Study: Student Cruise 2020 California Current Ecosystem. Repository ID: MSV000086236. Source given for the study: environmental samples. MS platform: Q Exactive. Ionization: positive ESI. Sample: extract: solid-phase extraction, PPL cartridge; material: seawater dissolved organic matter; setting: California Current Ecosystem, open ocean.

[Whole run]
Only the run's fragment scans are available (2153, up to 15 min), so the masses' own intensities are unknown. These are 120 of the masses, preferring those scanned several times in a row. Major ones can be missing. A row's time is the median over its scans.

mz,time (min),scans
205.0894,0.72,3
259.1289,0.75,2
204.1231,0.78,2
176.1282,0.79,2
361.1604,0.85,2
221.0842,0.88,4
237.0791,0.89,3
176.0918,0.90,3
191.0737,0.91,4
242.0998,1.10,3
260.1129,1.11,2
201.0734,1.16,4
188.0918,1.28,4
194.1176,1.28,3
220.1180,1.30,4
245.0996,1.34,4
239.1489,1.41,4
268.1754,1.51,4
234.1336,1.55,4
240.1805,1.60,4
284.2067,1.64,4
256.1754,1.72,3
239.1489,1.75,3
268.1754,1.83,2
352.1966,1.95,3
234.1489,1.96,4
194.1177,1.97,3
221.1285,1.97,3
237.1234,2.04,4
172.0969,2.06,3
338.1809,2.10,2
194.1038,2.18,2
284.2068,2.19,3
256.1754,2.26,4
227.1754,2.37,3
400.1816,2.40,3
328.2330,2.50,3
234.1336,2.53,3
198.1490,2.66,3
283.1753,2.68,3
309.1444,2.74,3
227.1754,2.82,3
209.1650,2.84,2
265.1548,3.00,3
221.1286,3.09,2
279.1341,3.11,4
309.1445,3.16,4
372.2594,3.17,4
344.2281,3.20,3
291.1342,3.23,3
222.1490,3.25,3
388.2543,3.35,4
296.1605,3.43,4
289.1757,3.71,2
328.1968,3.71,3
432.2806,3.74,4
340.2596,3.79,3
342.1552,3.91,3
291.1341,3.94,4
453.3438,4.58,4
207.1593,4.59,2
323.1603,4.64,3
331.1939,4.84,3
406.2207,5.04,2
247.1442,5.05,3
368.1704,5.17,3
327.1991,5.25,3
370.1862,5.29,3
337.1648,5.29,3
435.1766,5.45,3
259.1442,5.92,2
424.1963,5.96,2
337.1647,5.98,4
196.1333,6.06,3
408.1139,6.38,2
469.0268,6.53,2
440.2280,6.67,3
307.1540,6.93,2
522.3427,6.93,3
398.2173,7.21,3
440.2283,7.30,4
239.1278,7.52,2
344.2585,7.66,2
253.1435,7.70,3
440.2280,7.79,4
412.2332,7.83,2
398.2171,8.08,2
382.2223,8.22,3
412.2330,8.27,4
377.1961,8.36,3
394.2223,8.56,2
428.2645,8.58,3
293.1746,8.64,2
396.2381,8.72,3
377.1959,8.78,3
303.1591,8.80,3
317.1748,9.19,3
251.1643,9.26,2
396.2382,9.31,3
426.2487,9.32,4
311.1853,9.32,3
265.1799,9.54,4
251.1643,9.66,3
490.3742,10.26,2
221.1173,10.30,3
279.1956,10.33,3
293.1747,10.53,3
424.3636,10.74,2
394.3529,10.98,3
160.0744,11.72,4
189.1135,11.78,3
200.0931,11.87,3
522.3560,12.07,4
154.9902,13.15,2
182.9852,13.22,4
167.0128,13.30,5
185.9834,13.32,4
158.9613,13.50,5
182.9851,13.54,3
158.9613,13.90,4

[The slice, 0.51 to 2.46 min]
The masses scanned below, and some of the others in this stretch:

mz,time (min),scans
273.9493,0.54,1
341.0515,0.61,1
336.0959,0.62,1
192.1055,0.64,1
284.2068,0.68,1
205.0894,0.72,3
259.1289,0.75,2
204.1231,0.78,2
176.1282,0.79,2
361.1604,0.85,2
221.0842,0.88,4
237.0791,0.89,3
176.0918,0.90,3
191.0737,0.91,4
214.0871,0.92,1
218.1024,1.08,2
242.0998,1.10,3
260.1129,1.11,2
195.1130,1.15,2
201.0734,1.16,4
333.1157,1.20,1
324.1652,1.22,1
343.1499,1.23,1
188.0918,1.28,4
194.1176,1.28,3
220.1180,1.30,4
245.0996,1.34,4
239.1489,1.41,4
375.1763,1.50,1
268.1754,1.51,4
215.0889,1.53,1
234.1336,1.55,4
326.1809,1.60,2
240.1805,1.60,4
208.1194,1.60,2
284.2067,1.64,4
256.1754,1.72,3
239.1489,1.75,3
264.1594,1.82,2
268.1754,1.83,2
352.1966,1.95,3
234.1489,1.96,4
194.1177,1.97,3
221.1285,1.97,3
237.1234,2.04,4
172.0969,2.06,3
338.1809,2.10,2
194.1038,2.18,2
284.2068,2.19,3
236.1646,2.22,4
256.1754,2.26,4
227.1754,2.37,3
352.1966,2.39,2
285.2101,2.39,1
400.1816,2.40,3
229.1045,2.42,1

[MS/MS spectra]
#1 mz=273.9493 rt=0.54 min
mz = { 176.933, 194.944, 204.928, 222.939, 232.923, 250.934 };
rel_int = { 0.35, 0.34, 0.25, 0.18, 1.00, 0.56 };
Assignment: Reads as inorganic or metal-containing ion. (p = 0.80)

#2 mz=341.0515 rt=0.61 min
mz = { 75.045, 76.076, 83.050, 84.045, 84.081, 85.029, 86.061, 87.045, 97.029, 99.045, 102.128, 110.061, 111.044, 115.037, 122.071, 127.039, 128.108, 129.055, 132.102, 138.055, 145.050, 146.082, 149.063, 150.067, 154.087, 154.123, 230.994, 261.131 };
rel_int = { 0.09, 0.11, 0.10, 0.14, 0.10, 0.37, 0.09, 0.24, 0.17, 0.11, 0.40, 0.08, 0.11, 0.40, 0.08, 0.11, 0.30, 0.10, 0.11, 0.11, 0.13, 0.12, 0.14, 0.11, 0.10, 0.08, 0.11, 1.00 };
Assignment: Low-mass fragments fit 145.050 C6H9O4+, 132.102 C6H14NO2+, 129.055 C6H9O3+, 128.108 C7H14NO+, 127.039 C6H7O3+, 122.071 C6H8N3+, 111.044 C6H7O2+, 110.061 C6H8NO+, 102.128 C6H16N+, 99.045 C5H7O2+, 97.029 C5H5O2+, 87.045 C4H7O2+, 86.061 C4H8NO+, 85.029 C4H5O2+, 84.081 C5H10N+, 84.045 C4H6NO+, 83.050 C5H7O+, 76.076 C3H10NO+, 75.045 C3H7O2+. Formula: undetermined. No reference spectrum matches.

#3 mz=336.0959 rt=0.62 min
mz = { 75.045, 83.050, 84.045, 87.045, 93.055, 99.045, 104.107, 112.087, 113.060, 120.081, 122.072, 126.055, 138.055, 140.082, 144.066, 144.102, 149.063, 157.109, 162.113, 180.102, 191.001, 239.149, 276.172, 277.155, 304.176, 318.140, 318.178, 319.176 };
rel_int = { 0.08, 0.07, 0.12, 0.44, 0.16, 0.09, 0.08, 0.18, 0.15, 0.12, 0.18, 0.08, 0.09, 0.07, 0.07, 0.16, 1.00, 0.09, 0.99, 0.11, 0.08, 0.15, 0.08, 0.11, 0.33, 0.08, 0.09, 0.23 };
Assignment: Low-mass fragments fit 162.113 C7H16NO3+, 157.109 C6H13N4O+, 144.102 C7H14NO2+, 144.066 C6H10NO3+, 140.082 C6H10N3O+, 138.055 C7H8NO2+, 126.055 C6H8NO2+, 122.072 C6H8N3+, 120.081 C8H10N+, 113.060 C6H9O2+, 112.087 C5H10N3+, 104.107 C5H14NO+, 99.045 C5H7O2+, 93.055 C3H9O3+, 87.045 C4H7O2+, 84.045 C4H6NO+, 83.050 C5H7O+, 75.045 C3H7O2+. Formula candidates: C9H22NO10S+, score 0.14. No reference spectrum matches.

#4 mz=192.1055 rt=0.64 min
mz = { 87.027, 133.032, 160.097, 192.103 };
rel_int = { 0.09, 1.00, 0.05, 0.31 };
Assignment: Best ion formula, uncertain: C8H18NO2S+. (p = 0.85).
Annotated peaks:
  m/z 87.027 C4H7S+
  m/z 133.032 C5H9O2S+ loss of C3H9N

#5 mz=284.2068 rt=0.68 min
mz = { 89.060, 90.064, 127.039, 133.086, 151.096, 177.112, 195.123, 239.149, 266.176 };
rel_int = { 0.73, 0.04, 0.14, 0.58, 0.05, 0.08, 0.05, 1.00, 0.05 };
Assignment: [M+NH4]+ of C12H26O6; best candidate, uncertain: 3,6,9,12,15-Pentaoxaheptadecan-1-ol, CCOCCOCCOCCOCCOCCO. (p = 0.53). Likely class: Organooxygen compounds.
Candidates for C12H26O6 [M+NH4]+, with the chance of each:
  3,6,9,12,15-Pentaoxaheptadecan-1-ol, CCOCCOCCOCCOCCOCCO 0.53
  other 0.47
Annotated peaks:
  m/z 89.060 C4H9O2+
  m/z 127.039 C6H7O3+
  m/z 151.096 C6H15O4+
  m/z 195.123 C8H19O5+ loss of C4H11NO
  m/z 239.149 C10H23O6+ loss of C2H7N

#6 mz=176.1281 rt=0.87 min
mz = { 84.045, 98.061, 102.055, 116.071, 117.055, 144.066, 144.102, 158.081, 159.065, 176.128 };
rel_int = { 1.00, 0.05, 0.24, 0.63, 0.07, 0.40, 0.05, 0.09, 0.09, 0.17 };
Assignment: Likely formula C8H17NO3 ([M+H]+, ion C8H18NO3+). (p = 0.86).
Annotated peaks:
  m/z 84.045 C4H6NO+
  m/z 98.061 C5H8NO+
  m/z 102.055 C4H8NO2+ loss of C4H10O
  m/z 116.071 C5H10NO2+ loss of C3H8O
  m/z 117.055 C5H9O3+ loss of C3H9N
  m/z 144.102 C7H14NO2+ loss of CH4O
  m/z 176.128 C8H18NO3+ (precursor)

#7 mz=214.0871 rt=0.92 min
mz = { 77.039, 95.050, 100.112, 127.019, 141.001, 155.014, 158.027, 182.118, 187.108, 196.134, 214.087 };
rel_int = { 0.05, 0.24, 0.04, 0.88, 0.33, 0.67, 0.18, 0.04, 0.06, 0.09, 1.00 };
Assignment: Best ion formula, uncertain: C8H17NNaO2S+. Another ion of the same compound would help confirm this. (p = 0.83).
Annotated peaks:
  m/z 77.039 C6H5+
  m/z 95.050 C6H7O+
  m/z 100.112 C6H14N+
  m/z 127.019 C4H8NaOS+ loss of C4H9NO
  m/z 155.014 C5H8NaO2S+ loss of C3H9N
  m/z 214.087 C8H17NNaO2S+ (precursor)

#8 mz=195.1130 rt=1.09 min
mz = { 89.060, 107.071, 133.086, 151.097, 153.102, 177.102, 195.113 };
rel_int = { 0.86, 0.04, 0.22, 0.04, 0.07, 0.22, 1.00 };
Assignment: Likely formula C10H14N2O2 ([M+H]+, ion C10H15N2O2+). (p = 0.79).
Candidates for C10H14N2O2 [M+H]+, with the chance of each:
  O=C1C2CCCN2C(=O)C2CCCN12 0.11
  Laccarin, CC(O)=C1C(O)=NC2C1=NCCC2C 0.04
  other 0.85
Annotated peaks:
  m/z 153.102 C8H13N2O+ loss of C2H2O
  m/z 177.102 C10H13N2O+ loss of H2O
  m/z 195.113 C10H15N2O2+ (precursor)

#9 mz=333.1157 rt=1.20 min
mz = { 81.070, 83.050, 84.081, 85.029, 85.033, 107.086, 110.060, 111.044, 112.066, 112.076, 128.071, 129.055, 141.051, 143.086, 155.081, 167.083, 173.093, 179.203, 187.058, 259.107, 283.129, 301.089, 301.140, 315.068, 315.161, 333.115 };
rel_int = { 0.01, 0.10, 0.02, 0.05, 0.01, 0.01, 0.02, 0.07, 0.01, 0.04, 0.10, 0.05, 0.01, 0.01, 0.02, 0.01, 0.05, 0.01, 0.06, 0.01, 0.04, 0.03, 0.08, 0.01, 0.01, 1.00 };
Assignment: Neutral losses: CH4O to 301.089, C6H10O4 to 187.058. Low-mass fragments fit 143.086 C11H11+, 129.055 C6H9O3+, 128.071 C6H10NO2+, 112.076 C6H10NO+, 111.044 C6H7O2+, 110.060 C6H8NO+, 107.086 C8H11+, 85.029 C4H5O2+, 84.081 C5H10N+, 83.050 C5H7O+, 81.070 C6H9+. Often a marker: 84.081 (lysine or pipecolate immonium); isomers are possible. Formula: undetermined. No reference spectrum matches.

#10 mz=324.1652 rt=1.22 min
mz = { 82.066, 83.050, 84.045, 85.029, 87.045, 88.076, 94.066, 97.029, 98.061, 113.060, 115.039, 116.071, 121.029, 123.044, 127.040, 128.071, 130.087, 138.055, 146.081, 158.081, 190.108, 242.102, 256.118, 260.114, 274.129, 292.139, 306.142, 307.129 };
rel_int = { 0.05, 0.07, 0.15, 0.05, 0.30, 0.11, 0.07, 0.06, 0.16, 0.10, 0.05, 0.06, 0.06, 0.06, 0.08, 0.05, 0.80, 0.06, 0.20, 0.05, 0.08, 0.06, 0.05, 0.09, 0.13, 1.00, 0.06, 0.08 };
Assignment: Likely formula C13H25NO8 ([M+H]+, ion C13H26NO8+). (p = 0.97).
Annotated peaks:
  m/z 82.066 C5H8N+
  m/z 83.050 C5H7O+
  m/z 84.045 C4H6NO+
  m/z 85.029 C4H5O2+
  m/z 87.045 C4H7O2+
  m/z 88.076 C4H10NO+
  m/z 94.066 C6H8N+
  m/z 97.029 C5H5O2+
  m/z 98.061 C5H8NO+
  m/z 113.060 C6H9O2+
  m/z 115.039 C5H7O3+
  m/z 116.071 C5H10NO2+
  m/z 121.029 C7H5O2+
  m/z 123.044 C7H7O2+
  m/z 127.040 C6H7O3+
  m/z 128.071 C6H10NO2+
  m/z 130.087 C6H12NO2+
  m/z 138.055 C7H8NO2+
  m/z 146.081 C6H12NO3+
  m/z 158.081 C7H12NO3+
  m/z 190.108 C8H16NO4+
  m/z 260.114 C11H18NO6+
  m/z 274.129 C12H20NO6+

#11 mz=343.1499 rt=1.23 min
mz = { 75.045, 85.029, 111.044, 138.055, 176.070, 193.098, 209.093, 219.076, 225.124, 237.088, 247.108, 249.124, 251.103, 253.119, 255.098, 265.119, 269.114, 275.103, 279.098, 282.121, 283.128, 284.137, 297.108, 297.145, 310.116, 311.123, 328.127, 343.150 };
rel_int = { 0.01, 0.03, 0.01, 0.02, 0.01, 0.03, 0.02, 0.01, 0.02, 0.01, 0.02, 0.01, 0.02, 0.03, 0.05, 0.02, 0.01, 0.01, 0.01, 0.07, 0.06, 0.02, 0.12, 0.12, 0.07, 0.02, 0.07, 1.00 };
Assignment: Likely formula C15H22N2O7 ([M+H]+, ion C15H23N2O7+).

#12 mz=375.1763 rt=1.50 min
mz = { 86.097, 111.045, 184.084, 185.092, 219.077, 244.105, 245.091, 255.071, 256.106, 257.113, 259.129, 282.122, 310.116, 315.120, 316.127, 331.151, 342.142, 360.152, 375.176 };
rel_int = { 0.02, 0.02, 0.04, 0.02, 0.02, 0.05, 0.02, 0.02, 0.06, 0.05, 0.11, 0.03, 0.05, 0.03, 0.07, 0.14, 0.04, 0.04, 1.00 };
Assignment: Likely formula C16H26N2O8 ([M+H]+, ion C16H27N2O8+). (p = 0.82).
Annotated peaks:
  m/z 86.097 C5H12N+
  m/z 111.045 C6H7O2+
  m/z 184.084 C8H12N2O3+•
  m/z 185.092 C8H13N2O3+
  m/z 245.091 C10H15NO6+•
  m/z 256.106 C11H16N2O5+•
  m/z 257.113 C11H17N2O5+
  m/z 282.122 C13H18N2O5+•
  m/z 310.116 C14H18N2O6+•
  m/z 315.120 C13H19N2O7+ loss of C3H8O
  m/z 316.127 C13H20N2O7+•
  m/z 331.151 C14H23N2O7+ loss of C2H4O
  m/z 375.176 C16H27N2O8+ (precursor)

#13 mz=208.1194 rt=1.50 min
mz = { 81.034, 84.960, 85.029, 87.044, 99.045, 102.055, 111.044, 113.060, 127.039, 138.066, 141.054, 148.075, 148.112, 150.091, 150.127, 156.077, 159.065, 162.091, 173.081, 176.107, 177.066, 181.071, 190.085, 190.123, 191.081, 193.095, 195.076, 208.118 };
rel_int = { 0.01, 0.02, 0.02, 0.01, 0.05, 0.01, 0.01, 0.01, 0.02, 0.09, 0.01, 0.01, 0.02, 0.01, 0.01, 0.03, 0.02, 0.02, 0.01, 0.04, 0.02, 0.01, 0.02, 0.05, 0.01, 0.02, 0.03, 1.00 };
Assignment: Low-mass fragments fit 138.066 C6H8N3O+, 102.055 C4H8NO2+, 87.044 C4H7O2+. Formula: undetermined. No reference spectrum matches.

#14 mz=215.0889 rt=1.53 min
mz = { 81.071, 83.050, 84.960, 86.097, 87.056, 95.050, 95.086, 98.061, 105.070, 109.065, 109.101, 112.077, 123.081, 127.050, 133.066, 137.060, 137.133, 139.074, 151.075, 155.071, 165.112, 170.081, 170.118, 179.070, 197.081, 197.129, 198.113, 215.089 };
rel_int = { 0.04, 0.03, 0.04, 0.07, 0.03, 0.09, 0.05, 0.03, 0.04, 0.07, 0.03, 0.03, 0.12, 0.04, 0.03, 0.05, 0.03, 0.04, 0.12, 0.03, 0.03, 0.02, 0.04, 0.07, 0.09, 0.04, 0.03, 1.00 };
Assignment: Low-mass fragments fit 105.070 C8H9+, 87.056 C3H7N2O+. Formula: undetermined. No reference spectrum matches.

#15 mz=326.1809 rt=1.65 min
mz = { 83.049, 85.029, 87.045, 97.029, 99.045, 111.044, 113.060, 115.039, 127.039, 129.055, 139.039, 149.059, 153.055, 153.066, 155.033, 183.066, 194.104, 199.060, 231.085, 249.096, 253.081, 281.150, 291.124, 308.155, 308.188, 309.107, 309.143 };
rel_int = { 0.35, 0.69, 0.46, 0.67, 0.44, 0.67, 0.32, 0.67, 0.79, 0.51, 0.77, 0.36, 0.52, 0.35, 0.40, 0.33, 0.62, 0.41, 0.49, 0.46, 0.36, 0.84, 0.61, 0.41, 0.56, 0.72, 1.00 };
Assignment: Best ion formula, uncertain: C13H28NO8+. This spectrum alone may not be enough to confirm it.

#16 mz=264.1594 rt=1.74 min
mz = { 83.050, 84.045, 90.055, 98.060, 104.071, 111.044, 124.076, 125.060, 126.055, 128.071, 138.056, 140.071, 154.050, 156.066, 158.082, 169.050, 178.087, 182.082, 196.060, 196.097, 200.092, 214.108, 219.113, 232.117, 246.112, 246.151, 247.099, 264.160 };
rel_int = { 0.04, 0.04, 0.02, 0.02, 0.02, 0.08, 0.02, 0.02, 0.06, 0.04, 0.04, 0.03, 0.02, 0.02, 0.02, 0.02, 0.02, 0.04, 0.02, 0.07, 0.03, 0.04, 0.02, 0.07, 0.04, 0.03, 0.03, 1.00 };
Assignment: Best ion formula, uncertain: C15H22NO3+. This scan alone may not settle the call. (p = 0.87).
Annotated peaks:
  m/z 83.050 C5H7O+
  m/z 84.045 C4H6NO+
  m/z 90.055 C3H8NO2+
  m/z 98.060 C5H8NO+
  m/z 104.071 C4H10NO2+
  m/z 111.044 C6H7O2+
  m/z 124.076 C7H10NO+
  m/z 125.060 C7H9O2+
  m/z 126.055 C6H8NO2+
  m/z 128.071 C6H10NO2+
  m/z 138.056 C7H8NO2+
  m/z 140.071 C7H10NO2+
  m/z 154.050 C7H8NO3+
  m/z 156.066 C7H10NO3+
  m/z 158.082 C7H12NO3+
  m/z 178.087 C10H12NO2+ loss of C5H10O
  m/z 182.082 C9H12NO3+ loss of C6H10
  m/z 196.097 C10H14NO3+ loss of C5H8
  m/z 246.151 C15H20NO2+ loss of H2O
  m/z 264.160 C15H22NO3+ (precursor)

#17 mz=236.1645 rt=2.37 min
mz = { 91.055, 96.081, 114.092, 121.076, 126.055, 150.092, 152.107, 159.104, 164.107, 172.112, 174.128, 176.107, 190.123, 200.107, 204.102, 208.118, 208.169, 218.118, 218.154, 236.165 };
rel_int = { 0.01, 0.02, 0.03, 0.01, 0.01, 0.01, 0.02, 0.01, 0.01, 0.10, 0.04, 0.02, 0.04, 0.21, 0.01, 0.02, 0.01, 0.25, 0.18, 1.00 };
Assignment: The ion is C14H22NO2+.

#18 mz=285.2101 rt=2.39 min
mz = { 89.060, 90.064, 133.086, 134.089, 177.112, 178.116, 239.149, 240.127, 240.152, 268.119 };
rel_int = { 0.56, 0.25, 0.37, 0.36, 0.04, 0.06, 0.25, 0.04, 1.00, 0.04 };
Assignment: The ion is C12H30NO6+. What was isolated is the M+1 isotope of that ion.

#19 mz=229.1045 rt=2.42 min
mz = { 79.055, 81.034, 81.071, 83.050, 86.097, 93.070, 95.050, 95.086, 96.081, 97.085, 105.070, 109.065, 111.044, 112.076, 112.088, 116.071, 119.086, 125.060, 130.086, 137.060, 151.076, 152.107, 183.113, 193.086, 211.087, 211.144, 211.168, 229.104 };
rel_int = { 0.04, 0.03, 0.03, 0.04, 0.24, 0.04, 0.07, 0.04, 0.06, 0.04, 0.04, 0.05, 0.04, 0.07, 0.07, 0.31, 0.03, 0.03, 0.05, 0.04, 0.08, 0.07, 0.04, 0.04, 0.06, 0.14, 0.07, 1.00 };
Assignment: Low-mass fragments fit 152.107 C9H14NO+, 119.086 C9H11+, 105.070 C8H9+, 96.081 C6H10N+, 93.070 C7H9+, 79.055 C6H7+. Formula: undetermined. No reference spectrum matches.

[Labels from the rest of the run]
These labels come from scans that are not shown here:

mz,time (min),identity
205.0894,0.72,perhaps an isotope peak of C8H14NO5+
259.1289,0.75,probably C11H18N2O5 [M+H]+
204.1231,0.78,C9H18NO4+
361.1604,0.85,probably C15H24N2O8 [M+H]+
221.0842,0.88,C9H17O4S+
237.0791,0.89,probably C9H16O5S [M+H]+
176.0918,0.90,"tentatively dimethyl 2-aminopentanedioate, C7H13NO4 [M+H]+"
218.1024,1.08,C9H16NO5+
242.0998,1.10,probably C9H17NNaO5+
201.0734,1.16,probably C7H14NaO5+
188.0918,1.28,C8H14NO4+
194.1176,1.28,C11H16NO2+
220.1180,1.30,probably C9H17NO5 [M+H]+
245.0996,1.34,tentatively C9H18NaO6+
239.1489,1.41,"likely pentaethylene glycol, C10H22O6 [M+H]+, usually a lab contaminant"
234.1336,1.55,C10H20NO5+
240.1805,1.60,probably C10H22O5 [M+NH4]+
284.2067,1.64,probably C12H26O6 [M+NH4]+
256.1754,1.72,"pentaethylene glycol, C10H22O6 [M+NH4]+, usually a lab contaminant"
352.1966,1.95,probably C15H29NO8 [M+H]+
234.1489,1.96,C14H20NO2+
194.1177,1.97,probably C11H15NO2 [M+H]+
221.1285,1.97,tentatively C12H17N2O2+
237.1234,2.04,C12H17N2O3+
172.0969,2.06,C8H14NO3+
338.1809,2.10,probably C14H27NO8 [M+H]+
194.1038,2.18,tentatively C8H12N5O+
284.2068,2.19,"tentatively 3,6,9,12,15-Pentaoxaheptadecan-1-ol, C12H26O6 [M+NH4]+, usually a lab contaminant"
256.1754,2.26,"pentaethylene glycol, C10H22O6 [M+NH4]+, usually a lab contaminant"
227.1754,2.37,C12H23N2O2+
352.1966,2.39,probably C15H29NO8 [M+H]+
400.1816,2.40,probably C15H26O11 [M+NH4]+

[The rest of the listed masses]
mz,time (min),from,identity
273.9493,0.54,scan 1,probably an inorganic or metal-containing ion
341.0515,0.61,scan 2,no label
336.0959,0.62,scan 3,no label
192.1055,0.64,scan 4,tentatively C8H18NO2S+
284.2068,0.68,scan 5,"tentatively 3,6,9,12,15-Pentaoxaheptadecan-1-ol, C12H26O6 [M+NH4]+, usually a lab contaminant"
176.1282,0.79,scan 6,probably C8H17NO3 [M+H]+
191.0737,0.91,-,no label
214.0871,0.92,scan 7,tentatively C8H17NNaO2S+
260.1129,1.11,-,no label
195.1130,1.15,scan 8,probably C10H14N2O2 [M+H]+
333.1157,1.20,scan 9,no label
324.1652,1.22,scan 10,probably C13H25NO8 [M+H]+
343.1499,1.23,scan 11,probably C15H22N2O7 [M+H]+
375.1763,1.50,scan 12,probably C16H26N2O8 [M+H]+
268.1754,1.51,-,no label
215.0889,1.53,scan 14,no label
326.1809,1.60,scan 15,tentatively C13H28NO8+
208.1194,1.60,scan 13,no label
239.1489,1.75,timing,"probably [M+H]+ of the molecule that gives 256.1754 (pentaethylene glycol), usually a lab contaminant"
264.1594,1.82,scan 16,tentatively C15H22NO3+
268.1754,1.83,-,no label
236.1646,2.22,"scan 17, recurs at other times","probably C14H22NO2+ (perhaps background, or a peak's tail)"
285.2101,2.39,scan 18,perhaps an isotope peak of C12H30NO6+
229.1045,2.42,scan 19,no label

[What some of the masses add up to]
- At 1.72 min, 2 masses probably come from one molecule, pentaethylene glycol (C10H22O6), usually a lab contaminant: 256.1754 [M+NH4]+ and 239.1489 [M+H]+.